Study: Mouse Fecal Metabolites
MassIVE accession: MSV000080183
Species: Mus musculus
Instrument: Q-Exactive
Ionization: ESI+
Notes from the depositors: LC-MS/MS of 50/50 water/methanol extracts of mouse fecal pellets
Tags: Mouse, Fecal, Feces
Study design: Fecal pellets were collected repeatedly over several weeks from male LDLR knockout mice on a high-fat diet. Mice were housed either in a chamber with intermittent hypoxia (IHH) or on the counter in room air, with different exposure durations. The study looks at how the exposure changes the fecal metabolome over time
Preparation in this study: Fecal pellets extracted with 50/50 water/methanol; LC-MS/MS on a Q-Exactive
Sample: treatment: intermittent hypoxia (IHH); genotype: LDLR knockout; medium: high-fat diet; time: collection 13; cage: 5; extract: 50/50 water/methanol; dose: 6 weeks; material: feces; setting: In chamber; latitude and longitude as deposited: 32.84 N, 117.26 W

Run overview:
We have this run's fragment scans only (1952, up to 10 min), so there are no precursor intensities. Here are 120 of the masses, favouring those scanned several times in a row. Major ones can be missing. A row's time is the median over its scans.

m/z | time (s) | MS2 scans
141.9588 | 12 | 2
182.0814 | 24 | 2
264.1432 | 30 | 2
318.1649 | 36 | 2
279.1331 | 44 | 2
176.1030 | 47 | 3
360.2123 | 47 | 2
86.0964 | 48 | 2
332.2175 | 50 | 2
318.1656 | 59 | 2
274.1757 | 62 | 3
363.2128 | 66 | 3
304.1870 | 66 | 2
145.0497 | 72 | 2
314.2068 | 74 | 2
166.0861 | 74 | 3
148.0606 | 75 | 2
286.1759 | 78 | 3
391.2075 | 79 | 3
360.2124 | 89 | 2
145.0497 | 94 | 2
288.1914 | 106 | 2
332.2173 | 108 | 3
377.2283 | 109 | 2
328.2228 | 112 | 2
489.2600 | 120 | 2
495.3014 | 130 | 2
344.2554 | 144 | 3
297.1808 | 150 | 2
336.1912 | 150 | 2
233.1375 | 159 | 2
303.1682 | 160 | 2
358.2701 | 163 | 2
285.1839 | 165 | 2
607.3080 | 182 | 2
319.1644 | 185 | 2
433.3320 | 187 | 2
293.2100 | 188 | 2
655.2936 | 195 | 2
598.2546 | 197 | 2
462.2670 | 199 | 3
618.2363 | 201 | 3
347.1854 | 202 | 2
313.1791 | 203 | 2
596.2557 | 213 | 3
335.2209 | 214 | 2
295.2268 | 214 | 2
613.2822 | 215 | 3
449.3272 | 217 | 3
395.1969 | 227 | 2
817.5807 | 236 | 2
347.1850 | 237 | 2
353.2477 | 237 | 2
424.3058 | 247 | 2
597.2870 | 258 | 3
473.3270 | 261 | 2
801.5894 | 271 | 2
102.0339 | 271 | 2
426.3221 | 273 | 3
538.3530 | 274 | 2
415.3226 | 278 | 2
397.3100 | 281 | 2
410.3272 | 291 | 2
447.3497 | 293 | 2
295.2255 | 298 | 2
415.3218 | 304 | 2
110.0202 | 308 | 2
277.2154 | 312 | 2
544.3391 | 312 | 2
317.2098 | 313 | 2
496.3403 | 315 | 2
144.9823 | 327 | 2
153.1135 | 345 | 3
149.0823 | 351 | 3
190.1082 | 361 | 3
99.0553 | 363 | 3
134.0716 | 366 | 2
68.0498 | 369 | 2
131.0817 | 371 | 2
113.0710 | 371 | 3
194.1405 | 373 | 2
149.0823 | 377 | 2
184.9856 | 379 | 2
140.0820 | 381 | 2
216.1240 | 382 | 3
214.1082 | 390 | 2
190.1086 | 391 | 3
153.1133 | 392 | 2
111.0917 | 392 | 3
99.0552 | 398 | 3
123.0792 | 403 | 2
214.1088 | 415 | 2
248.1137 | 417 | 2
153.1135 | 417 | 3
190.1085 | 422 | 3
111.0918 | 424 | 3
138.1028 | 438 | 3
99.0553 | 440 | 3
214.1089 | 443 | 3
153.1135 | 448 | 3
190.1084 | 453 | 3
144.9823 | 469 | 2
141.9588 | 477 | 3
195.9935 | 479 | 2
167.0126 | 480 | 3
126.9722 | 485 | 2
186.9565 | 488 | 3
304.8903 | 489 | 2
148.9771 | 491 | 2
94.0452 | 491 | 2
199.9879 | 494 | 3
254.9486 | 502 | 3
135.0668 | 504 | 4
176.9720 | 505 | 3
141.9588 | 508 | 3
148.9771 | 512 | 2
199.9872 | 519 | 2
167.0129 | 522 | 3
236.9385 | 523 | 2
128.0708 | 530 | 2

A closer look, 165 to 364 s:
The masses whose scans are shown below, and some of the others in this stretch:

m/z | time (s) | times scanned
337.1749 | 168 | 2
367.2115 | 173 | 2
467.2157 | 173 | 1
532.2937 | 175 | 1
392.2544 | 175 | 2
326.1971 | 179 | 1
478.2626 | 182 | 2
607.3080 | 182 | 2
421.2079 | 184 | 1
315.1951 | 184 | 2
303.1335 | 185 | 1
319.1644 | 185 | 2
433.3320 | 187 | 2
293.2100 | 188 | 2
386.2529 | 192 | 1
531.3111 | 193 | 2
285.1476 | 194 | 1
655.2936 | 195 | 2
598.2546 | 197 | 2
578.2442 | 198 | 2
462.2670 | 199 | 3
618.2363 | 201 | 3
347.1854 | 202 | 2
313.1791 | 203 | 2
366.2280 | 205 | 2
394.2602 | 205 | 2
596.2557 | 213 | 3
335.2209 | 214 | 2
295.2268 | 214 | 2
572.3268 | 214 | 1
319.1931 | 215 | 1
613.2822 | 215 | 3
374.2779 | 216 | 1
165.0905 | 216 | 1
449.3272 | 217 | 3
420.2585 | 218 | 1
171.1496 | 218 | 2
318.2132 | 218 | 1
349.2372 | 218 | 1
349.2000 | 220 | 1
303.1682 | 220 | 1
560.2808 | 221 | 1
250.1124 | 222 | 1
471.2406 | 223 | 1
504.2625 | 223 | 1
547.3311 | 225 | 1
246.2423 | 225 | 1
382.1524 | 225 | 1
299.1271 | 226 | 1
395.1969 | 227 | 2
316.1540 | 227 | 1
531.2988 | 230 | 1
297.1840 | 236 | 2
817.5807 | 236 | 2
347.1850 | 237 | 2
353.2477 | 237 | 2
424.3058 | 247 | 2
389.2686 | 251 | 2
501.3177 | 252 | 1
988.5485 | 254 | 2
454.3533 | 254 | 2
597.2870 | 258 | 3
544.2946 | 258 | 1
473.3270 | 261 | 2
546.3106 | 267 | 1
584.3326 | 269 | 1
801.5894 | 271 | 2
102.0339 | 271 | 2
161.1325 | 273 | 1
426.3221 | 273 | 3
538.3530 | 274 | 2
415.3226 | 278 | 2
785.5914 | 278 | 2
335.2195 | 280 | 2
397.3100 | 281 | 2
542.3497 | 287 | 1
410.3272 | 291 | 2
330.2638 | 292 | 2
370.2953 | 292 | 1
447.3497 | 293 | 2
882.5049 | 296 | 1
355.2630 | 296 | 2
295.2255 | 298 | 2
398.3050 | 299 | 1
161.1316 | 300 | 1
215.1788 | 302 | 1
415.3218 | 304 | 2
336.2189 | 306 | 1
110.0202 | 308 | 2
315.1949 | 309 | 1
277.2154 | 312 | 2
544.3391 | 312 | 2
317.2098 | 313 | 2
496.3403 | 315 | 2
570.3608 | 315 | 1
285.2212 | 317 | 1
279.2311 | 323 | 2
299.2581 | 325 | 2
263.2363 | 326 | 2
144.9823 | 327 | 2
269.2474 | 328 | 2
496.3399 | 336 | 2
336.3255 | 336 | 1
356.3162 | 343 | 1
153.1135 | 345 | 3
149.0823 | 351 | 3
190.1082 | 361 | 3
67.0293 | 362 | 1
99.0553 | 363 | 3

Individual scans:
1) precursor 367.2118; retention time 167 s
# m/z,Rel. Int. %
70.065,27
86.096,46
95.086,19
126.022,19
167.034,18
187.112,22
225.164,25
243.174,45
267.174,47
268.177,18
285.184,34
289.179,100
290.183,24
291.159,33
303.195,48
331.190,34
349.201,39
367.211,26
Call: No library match. Formula candidates: C21H27N4O2+ 0.35. Precursor loses H2O to 349.201, 2 H2O to 331.190, CH2O2 + H2O to 303.195. Fragments with one fitting formula: 95.086 C7H11+, 86.096 C5H12N+, 70.065 C4H8N+.

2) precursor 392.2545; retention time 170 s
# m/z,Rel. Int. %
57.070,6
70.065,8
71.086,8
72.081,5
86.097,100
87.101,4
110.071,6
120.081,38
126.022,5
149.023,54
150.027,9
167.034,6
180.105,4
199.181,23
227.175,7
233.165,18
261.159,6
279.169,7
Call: Likely formula C21H33N3O4 ([M+H]+, ion C21H34N3O4+). Estimated probability 0.96.
Ranked candidates for C21H33N3O4 [M+H]+:
Ile-Phe-Ile, CCC(C)C(N)C(=O)NC(Cc1ccccc1)C(=O)NC(C(=O)O)C(C)CC (9%)
Leu-Phe-Ile, CCC(C)C(NC(=O)C(Cc1ccccc1)NC(=O)C(N)CC(C)C)C(=O)O (7%)
Leu-Phe-Leu, CC(C)CC(N)C(=O)NC(Cc1ccccc1)C(=O)NC(CC(C)C)C(=O)O (5%)
Ile-Phe-Leu, CCC(C)C(N)C(=O)NC(Cc1ccccc1)C(=O)NC(CC(C)C)C(=O)O (3%)
other (76%)

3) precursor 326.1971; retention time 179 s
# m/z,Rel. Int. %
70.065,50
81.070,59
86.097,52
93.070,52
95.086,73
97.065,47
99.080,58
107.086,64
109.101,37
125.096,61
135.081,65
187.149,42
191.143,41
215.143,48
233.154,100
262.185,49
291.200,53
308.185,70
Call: Ion formula C17H28NO5+; adduct and structure open. This scan alone may not settle the call. Estimated probability 0.96.

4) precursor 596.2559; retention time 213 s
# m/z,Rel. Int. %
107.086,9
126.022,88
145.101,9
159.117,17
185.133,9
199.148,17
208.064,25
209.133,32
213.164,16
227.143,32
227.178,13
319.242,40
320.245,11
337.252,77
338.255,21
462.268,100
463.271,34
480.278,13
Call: Tentatively 3-Sulfocholyltaurine, CC(CCC(=O)NCCS(=O)(=O)O)C1CCC2C3C(O)CC4CC(OS(=O)(=O)O)CCC4(C)C3CC(O)C12C or a related isomer (C26H45NO10S2, [M+H]+). Estimated probability 0.52. Likely class: Steroids and steroid derivatives.
Ranked candidates for C26H45NO10S2 [M+H]+:
3-Sulfocholyltaurine, CC(CCC(=O)NCCS(=O)(=O)O)C1CCC2C3C(O)CC4CC(OS(=O)(=O)O)CCC4(C)C3CC(O)C12C (40%)
CC(CCC(=O)NCCS(=O)(=O)O)C1CCC2C3C(OS(=O)(=O)O)CC4CC(O)CCC4(C)C3CC(O)C12C (13%)
CC(CCC(=O)NCCS(=O)(=O)O)C1CCC2C3C(OS(=O)(=O)O)C(O)C4CC(O)CCC4(C)C3CCC12C (6%)
other (41%)

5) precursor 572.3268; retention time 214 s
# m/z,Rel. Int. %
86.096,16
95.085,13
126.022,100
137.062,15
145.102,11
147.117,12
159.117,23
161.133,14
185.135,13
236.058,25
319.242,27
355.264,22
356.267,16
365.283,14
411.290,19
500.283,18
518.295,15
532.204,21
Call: Likely formula C29H49NO8S ([M+H]+, ion C29H50NO8S+). Estimated probability 0.73. Likely class: Steroids and steroid derivatives.

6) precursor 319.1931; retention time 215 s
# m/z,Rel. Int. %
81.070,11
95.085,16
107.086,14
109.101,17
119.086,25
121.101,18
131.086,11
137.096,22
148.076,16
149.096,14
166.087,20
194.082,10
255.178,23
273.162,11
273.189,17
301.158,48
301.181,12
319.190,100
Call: Ion formula C19H27O4+; adduct and structure open. This scan alone may not settle the call. Estimated probability 0.91.

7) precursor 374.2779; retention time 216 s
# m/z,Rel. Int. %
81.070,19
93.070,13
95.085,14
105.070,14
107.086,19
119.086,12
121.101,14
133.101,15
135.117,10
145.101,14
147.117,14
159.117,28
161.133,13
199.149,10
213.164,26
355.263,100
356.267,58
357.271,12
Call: Ion formula C24H37O3+; adduct and structure open. What was isolated is the M+1 isotope of that ion. Estimated probability 0.96.

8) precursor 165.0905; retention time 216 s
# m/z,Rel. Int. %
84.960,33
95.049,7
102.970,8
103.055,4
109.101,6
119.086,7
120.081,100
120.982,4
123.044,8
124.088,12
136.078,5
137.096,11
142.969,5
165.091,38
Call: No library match. Formula: undetermined. Precursor loses CO to 137.096. Fragments with one fitting formula: 120.081 C8H10N+, 119.086 C9H11+, 109.101 C8H13+.

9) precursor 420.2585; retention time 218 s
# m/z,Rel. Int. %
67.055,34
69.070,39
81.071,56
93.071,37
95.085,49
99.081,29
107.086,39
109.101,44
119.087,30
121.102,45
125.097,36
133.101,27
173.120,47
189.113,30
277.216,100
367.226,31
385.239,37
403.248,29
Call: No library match. Formula: undetermined. Fragments with one fitting formula: 121.102 C9H13+, 109.101 C8H13+, 95.085 C7H11+, 81.071 C6H9+, 69.070 C5H9+.

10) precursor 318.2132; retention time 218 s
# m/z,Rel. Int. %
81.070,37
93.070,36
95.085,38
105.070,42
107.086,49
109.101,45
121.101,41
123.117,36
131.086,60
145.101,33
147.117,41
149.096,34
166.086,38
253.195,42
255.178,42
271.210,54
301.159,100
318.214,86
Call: Best ion formula, uncertain: C20H29O3+. What was isolated is the M+1 isotope of that ion. Estimated probability 0.59.

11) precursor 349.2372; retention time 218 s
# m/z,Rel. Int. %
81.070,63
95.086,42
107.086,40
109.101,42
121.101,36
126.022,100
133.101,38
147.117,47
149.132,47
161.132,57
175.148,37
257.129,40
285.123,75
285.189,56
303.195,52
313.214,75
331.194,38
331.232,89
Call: Likely formula C21H32O4 ([M+H]+, ion C21H33O4+). Estimated probability 0.71.
Ranked candidates for C21H32O4 [M+H]+:
Alfadolone, CC12CC(=O)C3C(CCC4CC(O)CCC43C)C1CCC2C(=O)CO (38%)
CC(=O)C1(O)CCC2C3CCC4CC(O)CCC4(C)C3C(=O)CC21C (10%)
other (52%)

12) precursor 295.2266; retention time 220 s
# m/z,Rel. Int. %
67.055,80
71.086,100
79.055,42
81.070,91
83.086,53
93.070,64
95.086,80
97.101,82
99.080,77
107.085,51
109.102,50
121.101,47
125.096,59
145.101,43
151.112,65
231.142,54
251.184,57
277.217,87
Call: Likely formula C18H30O3 ([M+H]+, ion C18H31O3+). Estimated probability 0.94. Likely class: Fatty Acyls.

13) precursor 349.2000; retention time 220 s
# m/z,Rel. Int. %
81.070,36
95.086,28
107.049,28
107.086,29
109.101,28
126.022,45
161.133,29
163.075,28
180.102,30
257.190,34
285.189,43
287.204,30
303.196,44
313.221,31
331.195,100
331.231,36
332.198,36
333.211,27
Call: Likely formula C20H28O5 ([M+H]+, ion C20H29O5+). Estimated probability 0.89.

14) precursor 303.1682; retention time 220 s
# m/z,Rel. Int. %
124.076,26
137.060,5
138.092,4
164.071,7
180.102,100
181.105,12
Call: Best ion formula, uncertain: C17H23N2O3+. Estimated probability 0.53.

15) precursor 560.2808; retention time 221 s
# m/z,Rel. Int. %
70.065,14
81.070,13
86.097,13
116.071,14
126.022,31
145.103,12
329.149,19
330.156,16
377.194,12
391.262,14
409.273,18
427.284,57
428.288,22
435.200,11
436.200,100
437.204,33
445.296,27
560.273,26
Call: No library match. Formula: undetermined. Fragments with one fitting formula: 116.071 C5H10NO2+, 86.097 C5H12N+, 81.070 C6H9+, 70.065 C4H8N+.

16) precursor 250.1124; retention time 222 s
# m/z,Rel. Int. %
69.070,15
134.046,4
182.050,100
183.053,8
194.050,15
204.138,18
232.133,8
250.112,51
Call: Tentatively N-(3-methylbut-2-enyl)-2-methylsulfanyl-7H-purin-6-amine, CSc1nc(NCC=C(C)C)c2[nH]cnc2n1 (C11H15N5S, [M+H]+). Estimated probability 0.68. Likely class: Imidazopyrimidines.
Ranked candidates for C11H15N5S [M+H]+:
N-(3-methylbut-2-enyl)-2-methylsulfanyl-7H-purin-6-amine, CSc1nc(NCC=C(C)C)c2[nH]cnc2n1 (68%)
other (32%)

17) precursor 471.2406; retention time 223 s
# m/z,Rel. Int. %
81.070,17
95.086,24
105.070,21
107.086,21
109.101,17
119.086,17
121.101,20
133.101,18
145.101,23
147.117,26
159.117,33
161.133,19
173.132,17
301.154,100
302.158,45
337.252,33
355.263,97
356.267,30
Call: Best ion formula, uncertain: C24H39O7S+. Estimated probability 0.74. Likely class: Steroids and steroid derivatives.

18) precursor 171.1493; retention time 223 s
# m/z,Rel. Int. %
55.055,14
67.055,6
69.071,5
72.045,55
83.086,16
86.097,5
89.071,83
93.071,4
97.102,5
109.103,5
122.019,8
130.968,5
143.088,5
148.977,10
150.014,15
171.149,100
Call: Tentatively 3-Cyclohexyl-1,1-dimethylurea, CN(C)C(=O)NC1CCCCC1 (C9H18N2O, [M+H]+). Estimated probability 0.62.
Ranked candidates for C9H18N2O [M+H]+:
3-Cyclohexyl-1,1-dimethylurea, CN(C)C(=O)NC1CCCCC1 (62%)
other (38%)

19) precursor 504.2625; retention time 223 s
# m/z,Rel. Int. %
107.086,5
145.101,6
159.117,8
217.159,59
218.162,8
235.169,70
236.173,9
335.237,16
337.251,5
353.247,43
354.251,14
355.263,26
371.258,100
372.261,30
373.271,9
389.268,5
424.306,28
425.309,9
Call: Ion formula C24H42NO8S+; adduct and structure open. This scan alone may not settle the call.

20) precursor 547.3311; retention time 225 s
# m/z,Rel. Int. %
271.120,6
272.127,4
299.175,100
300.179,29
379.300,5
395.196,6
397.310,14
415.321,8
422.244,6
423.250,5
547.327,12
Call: Likely formula C32H42N4O4 ([M+H]+, ion C32H43N4O4+). This scan alone may not settle the call. Estimated probability 0.72.

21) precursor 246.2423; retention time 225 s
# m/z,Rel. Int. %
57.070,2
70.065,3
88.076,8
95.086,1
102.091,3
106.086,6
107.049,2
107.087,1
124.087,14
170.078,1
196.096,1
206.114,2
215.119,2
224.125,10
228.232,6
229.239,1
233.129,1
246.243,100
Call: Ion formula C14H32NO2+; adduct and structure open. Estimated probability 1.00. Likely class: Fatty Acyls.

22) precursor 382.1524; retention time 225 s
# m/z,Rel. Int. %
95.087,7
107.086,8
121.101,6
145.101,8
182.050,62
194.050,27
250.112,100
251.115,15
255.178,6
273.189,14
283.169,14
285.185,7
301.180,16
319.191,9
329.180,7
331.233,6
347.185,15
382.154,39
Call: Best ion formula, uncertain: C16H24N5O4S+. This scan alone may not settle the call. Estimated probability 0.68.
Ranked candidates for C16H23N5O4S [M+H]+:
CSc1nc(NCC=C(C)C)c2ncn(C3OC(CO)C(O)C3O)c2n1 (27%)
C=C(C)CCNc1nc(SC)nc2c1ncn2C1OC(CO)C(O)C1O (4%)
CSc1nc2c(NCC=C(C)C)ncnc2n1C1OC(CO)C(O)C1O (3%)
other (66%)

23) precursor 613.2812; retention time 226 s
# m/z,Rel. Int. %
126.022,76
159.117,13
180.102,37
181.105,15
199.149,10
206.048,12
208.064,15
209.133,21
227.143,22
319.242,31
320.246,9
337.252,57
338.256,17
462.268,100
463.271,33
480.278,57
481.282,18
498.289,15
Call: This mass peaks at the same time as that of scan 4, and together they fit one molecule, C26H45NO10S2, as [M+H]+ there and [M+NH4]+ here. Tentatively 3-Sulfocholyltaurine, CC(CCC(=O)NCCS(=O)(=O)O)C1CCC2C3C(O)CC4CC(OS(=O)(=O)O)CCC4(C)C3CC(O)C12C or a related isomer (C26H45NO10S2, [M+NH4]+). Estimated probability 0.52. Likely class: Steroids and steroid derivatives.
Ranked candidates for C26H45NO10S2 [M+NH4]+:
3-Sulfocholyltaurine, CC(CCC(=O)NCCS(=O)(=O)O)C1CCC2C3C(O)CC4CC(OS(=O)(=O)O)CCC4(C)C3CC(O)C12C (28%)
CC(CCC(=O)NCCS(=O)(=O)O)C1CCC2C3C(OS(=O)(=O)O)CC4CC(O)CCC4(C)C3CC(O)C12C (14%)
CC(CCC(=O)NCCS(=O)(=O)O)C1CCC2C3C(O)CC4CC(O)CCC4(C)C3CC(OS(=O)(=O)O)C12C (in silico) (3%)
other (55%)

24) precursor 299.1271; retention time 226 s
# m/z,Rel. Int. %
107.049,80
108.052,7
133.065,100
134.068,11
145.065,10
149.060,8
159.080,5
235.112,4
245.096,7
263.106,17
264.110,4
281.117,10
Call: Level 2: Enterolactone | C18H18O4 | [M+H]+ | c1ccc(CC2COC(=O)C2Cc2cccc(O)c2)cc1O Regioisomers cannot be ruled out by MS2. (Furanoid lignans)

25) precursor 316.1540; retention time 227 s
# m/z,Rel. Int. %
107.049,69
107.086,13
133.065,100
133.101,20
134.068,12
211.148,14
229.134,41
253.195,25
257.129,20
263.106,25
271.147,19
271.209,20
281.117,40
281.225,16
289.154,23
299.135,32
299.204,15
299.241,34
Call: Comes out with scan 24, and together they fit one molecule, C18H18O4, as [M+H]+ there and [M+NH4]+ here. Tentatively Enterolactone, O=C1OCC(Cc2cccc(O)c2)C1Cc1cccc(O)c1 or a related isomer (C18H18O4, [M+NH4]+). Another ion of the same compound would help confirm this. Estimated probability 0.51.

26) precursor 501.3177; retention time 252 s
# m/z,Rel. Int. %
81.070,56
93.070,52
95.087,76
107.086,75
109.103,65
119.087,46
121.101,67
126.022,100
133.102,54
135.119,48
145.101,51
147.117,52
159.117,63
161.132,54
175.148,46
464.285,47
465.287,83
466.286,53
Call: Ion formula C30H45O6+; adduct and structure open. This scan alone may not settle the call. Estimated probability 0.97.

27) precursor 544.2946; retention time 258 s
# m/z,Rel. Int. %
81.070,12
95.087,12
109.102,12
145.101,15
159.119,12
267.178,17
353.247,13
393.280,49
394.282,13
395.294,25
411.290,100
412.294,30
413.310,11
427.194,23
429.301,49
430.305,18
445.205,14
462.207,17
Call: Likely formula C27H42O8S ([M+NH4]+, ion C27H46NO8S+). Estimated probability 0.93. Likely class: Steroids and steroid derivatives.

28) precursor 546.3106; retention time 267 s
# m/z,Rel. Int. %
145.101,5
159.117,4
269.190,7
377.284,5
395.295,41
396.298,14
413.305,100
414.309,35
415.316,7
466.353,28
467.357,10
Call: Ion formula C27H48NO8S+; adduct and structure open. Estimated probability 0.97. Likely class: Steroids and steroid derivatives.

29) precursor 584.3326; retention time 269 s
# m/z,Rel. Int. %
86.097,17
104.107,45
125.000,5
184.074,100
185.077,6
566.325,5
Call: Tentatively the lipid LPC 22:6;O (C30H50NO8P, [M+H]+). Estimated probability 0.59.

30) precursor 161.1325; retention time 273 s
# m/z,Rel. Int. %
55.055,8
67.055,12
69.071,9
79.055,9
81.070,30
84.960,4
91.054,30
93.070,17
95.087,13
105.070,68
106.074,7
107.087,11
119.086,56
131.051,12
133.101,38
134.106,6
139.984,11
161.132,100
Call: Ion formula C12H17+; adduct and structure open. Estimated probability 0.99.

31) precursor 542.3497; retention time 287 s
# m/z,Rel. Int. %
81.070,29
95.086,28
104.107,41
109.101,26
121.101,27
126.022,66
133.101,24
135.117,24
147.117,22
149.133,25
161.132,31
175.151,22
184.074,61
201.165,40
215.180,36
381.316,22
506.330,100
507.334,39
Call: Formula C29H51NO6S ([M+H]+), rings plus double bonds: 5. No structure assigned.

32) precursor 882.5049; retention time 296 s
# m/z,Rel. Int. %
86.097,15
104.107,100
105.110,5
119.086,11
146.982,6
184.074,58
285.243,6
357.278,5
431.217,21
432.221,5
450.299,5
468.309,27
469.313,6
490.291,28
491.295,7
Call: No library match. Formula: undetermined. Fragments with one fitting formula: 119.086 C9H11+, 104.107 C5H14NO+, 86.097 C5H12N+.

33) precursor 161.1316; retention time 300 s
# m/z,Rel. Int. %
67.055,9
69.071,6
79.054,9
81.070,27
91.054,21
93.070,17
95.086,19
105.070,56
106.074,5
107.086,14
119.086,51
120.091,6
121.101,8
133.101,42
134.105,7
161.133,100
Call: Ion formula C12H17+; adduct and structure open. Estimated probability 0.99.

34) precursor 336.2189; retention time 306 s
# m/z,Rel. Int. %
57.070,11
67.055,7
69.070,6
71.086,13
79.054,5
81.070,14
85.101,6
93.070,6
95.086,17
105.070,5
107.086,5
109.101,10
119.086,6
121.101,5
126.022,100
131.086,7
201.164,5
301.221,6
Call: Likely formula C16H33NO4S ([M+H]+, ion C16H34NO4S+). Estimated probability 0.86.
Ranked candidates for C16H33NO4S [M+H]+:
N-tetradecanoyl-taurine, CCCCCCCCCCCCCC(=O)NCCS(=O)(=O)O (49%)
other (51%)

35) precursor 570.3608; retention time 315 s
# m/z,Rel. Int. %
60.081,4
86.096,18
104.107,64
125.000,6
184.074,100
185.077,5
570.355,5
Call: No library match. Formula candidates: C28H53NNaO9+ 0.22. Fragments with one fitting formula: 104.107 C5H14NO+, 86.096 C5H12N+.

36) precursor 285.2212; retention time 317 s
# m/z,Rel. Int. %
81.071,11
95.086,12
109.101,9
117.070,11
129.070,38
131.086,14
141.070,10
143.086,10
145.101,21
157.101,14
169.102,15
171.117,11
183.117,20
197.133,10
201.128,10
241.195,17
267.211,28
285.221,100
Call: Ion formula C20H29O+; adduct and structure open. Estimated probability 1.00.

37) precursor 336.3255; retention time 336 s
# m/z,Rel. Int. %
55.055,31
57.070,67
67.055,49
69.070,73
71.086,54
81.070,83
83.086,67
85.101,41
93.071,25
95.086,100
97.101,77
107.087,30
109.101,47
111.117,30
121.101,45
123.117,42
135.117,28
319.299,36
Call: Ion formula C22H42NO+; adduct and structure open. Estimated probability 0.99.

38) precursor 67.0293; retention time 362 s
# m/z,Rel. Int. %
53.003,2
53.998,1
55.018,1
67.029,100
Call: Best ion formula, uncertain: C3H3N2+. Possibly formed in the source.

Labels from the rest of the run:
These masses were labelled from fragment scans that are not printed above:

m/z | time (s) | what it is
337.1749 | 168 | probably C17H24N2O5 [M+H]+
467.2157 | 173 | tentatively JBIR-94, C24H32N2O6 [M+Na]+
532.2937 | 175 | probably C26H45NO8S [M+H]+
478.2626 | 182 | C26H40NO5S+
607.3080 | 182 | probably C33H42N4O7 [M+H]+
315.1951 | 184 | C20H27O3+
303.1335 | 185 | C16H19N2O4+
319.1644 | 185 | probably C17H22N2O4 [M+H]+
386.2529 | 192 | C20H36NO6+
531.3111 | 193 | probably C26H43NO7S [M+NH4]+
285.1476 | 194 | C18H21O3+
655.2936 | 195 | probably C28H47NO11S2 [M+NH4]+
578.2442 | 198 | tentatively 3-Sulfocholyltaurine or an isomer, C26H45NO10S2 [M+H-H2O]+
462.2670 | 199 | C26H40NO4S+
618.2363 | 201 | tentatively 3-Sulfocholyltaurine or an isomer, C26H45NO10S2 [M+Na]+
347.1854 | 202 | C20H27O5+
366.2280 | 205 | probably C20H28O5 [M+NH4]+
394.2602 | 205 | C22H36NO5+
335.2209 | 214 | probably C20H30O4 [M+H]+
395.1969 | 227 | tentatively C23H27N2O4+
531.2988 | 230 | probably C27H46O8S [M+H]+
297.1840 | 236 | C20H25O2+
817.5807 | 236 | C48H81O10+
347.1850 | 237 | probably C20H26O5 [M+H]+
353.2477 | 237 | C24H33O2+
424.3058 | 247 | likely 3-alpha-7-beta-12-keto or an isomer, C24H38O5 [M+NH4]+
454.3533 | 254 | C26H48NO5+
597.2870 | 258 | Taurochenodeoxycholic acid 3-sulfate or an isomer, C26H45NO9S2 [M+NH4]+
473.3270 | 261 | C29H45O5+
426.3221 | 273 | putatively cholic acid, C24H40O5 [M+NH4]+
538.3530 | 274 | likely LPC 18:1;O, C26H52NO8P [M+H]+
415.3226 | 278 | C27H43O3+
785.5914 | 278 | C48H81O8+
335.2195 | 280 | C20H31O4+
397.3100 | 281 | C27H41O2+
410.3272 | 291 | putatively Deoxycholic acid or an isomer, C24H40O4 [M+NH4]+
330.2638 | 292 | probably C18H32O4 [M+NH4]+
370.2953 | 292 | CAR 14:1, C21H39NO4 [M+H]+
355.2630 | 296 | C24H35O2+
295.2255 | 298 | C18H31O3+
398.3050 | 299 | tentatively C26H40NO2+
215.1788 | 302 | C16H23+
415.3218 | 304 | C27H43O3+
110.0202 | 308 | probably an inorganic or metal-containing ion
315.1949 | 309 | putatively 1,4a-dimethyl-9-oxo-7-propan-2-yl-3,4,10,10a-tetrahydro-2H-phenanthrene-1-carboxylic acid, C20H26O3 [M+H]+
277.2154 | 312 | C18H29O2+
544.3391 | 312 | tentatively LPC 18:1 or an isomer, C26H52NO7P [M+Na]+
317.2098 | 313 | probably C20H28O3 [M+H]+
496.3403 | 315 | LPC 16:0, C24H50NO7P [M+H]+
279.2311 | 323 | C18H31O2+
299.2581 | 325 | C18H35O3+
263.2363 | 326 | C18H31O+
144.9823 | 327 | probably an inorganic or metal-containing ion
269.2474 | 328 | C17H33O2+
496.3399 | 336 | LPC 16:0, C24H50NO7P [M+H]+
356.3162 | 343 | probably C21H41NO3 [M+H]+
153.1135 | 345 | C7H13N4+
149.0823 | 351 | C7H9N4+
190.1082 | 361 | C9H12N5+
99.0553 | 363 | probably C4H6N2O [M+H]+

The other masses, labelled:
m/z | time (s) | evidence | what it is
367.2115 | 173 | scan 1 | unlabelled
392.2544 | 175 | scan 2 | probably C21H33N3O4 [M+H]+
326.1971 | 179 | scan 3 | probably C17H28NO5+
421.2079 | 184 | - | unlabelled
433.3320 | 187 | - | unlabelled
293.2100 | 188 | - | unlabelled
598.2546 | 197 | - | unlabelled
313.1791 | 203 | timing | probably [M+H-2H2O]+ of the molecule that gives 366.2280 (C20H28O5)
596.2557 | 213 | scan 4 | tentatively 3-Sulfocholyltaurine or an isomer, C26H45NO10S2 [M+H]+
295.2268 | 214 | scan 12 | probably C18H30O3 [M+H]+
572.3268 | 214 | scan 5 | probably C29H49NO8S [M+H]+
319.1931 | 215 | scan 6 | probably C19H27O4+
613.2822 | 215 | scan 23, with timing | probably [M+NH4]+ of the molecule that gives 596.2557 (tentatively 3-Sulfocholyltaurine or an isomer)
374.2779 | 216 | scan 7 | perhaps an isotope peak of C24H37O3+
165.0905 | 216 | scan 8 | unlabelled
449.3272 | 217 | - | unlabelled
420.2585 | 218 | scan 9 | unlabelled
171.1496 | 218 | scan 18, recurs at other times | tentatively 3-Cyclohexyl-1,1-dimethylurea, C9H18N2O [M+H]+ (perhaps background, or a peak's tail)
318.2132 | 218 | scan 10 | perhaps an isotope peak of C20H29O3+
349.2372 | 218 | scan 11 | probably C21H32O4 [M+H]+
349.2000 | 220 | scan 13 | probably C20H28O5 [M+H]+
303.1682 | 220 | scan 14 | tentatively C17H23N2O3+
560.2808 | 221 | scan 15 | unlabelled
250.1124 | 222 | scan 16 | tentatively N-(3-methylbut-2-enyl)-2-methylsulfanyl-7H-purin-6-amine, C11H15N5S [M+H]+
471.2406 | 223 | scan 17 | tentatively C24H39O7S+
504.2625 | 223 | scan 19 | probably C24H42NO8S+
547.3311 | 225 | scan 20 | probably C32H42N4O4 [M+H]+
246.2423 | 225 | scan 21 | C14H32NO2+
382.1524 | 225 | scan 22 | tentatively C16H24N5O4S+
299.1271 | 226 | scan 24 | putatively Enterolactone, C18H18O4 [M+H]+
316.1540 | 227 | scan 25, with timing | probably [M+NH4]+ of the molecule that gives 299.1271 (putatively Enterolactone)
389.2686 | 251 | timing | probably [M+H-H2O]+ of the molecule that gives 424.3058 (likely 3-alpha-7-beta-12-keto or an isomer)
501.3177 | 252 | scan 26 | probably C30H45O6+
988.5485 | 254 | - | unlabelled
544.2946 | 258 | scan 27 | probably C27H42O8S [M+NH4]+
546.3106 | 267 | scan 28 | C27H48NO8S+
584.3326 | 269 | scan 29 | tentatively LPC 22:6;O, C30H50NO8P [M+H]+
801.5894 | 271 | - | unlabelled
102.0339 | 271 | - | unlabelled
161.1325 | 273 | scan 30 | C12H17+
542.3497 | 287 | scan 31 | probably C29H51NO6S [M+H]+
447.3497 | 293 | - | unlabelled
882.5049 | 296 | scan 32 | unlabelled
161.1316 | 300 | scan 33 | C12H17+
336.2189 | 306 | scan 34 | probably C16H33NO4S [M+H]+
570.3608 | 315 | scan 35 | unlabelled
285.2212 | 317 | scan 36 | C20H29O+
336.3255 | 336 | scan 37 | C22H42NO+
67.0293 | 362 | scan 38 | tentatively C3H3N2+

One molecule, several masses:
- At 205 s, 2 masses probably come from one molecule, C20H28O5: 366.2280 [M+NH4]+ and 313.1791 [M+H-2H2O]+.
- At 213 s, 2 masses probably come from one molecule, tentatively 3-Sulfocholyltaurine or an isomer (C26H45NO10S2): 596.2557 [M+H]+ and 613.2822 [M+NH4]+.
- At 226 s, 2 masses probably come from one molecule, putatively Enterolactone (C18H18O4): 299.1271 [M+H]+ and 316.1540 [M+NH4]+.
- At 247 s, 2 masses probably come from one molecule, likely 3-alpha-7-beta-12-keto or an isomer (C24H38O5): 424.3058 [M+NH4]+ and 389.2686 [M+H-H2O]+.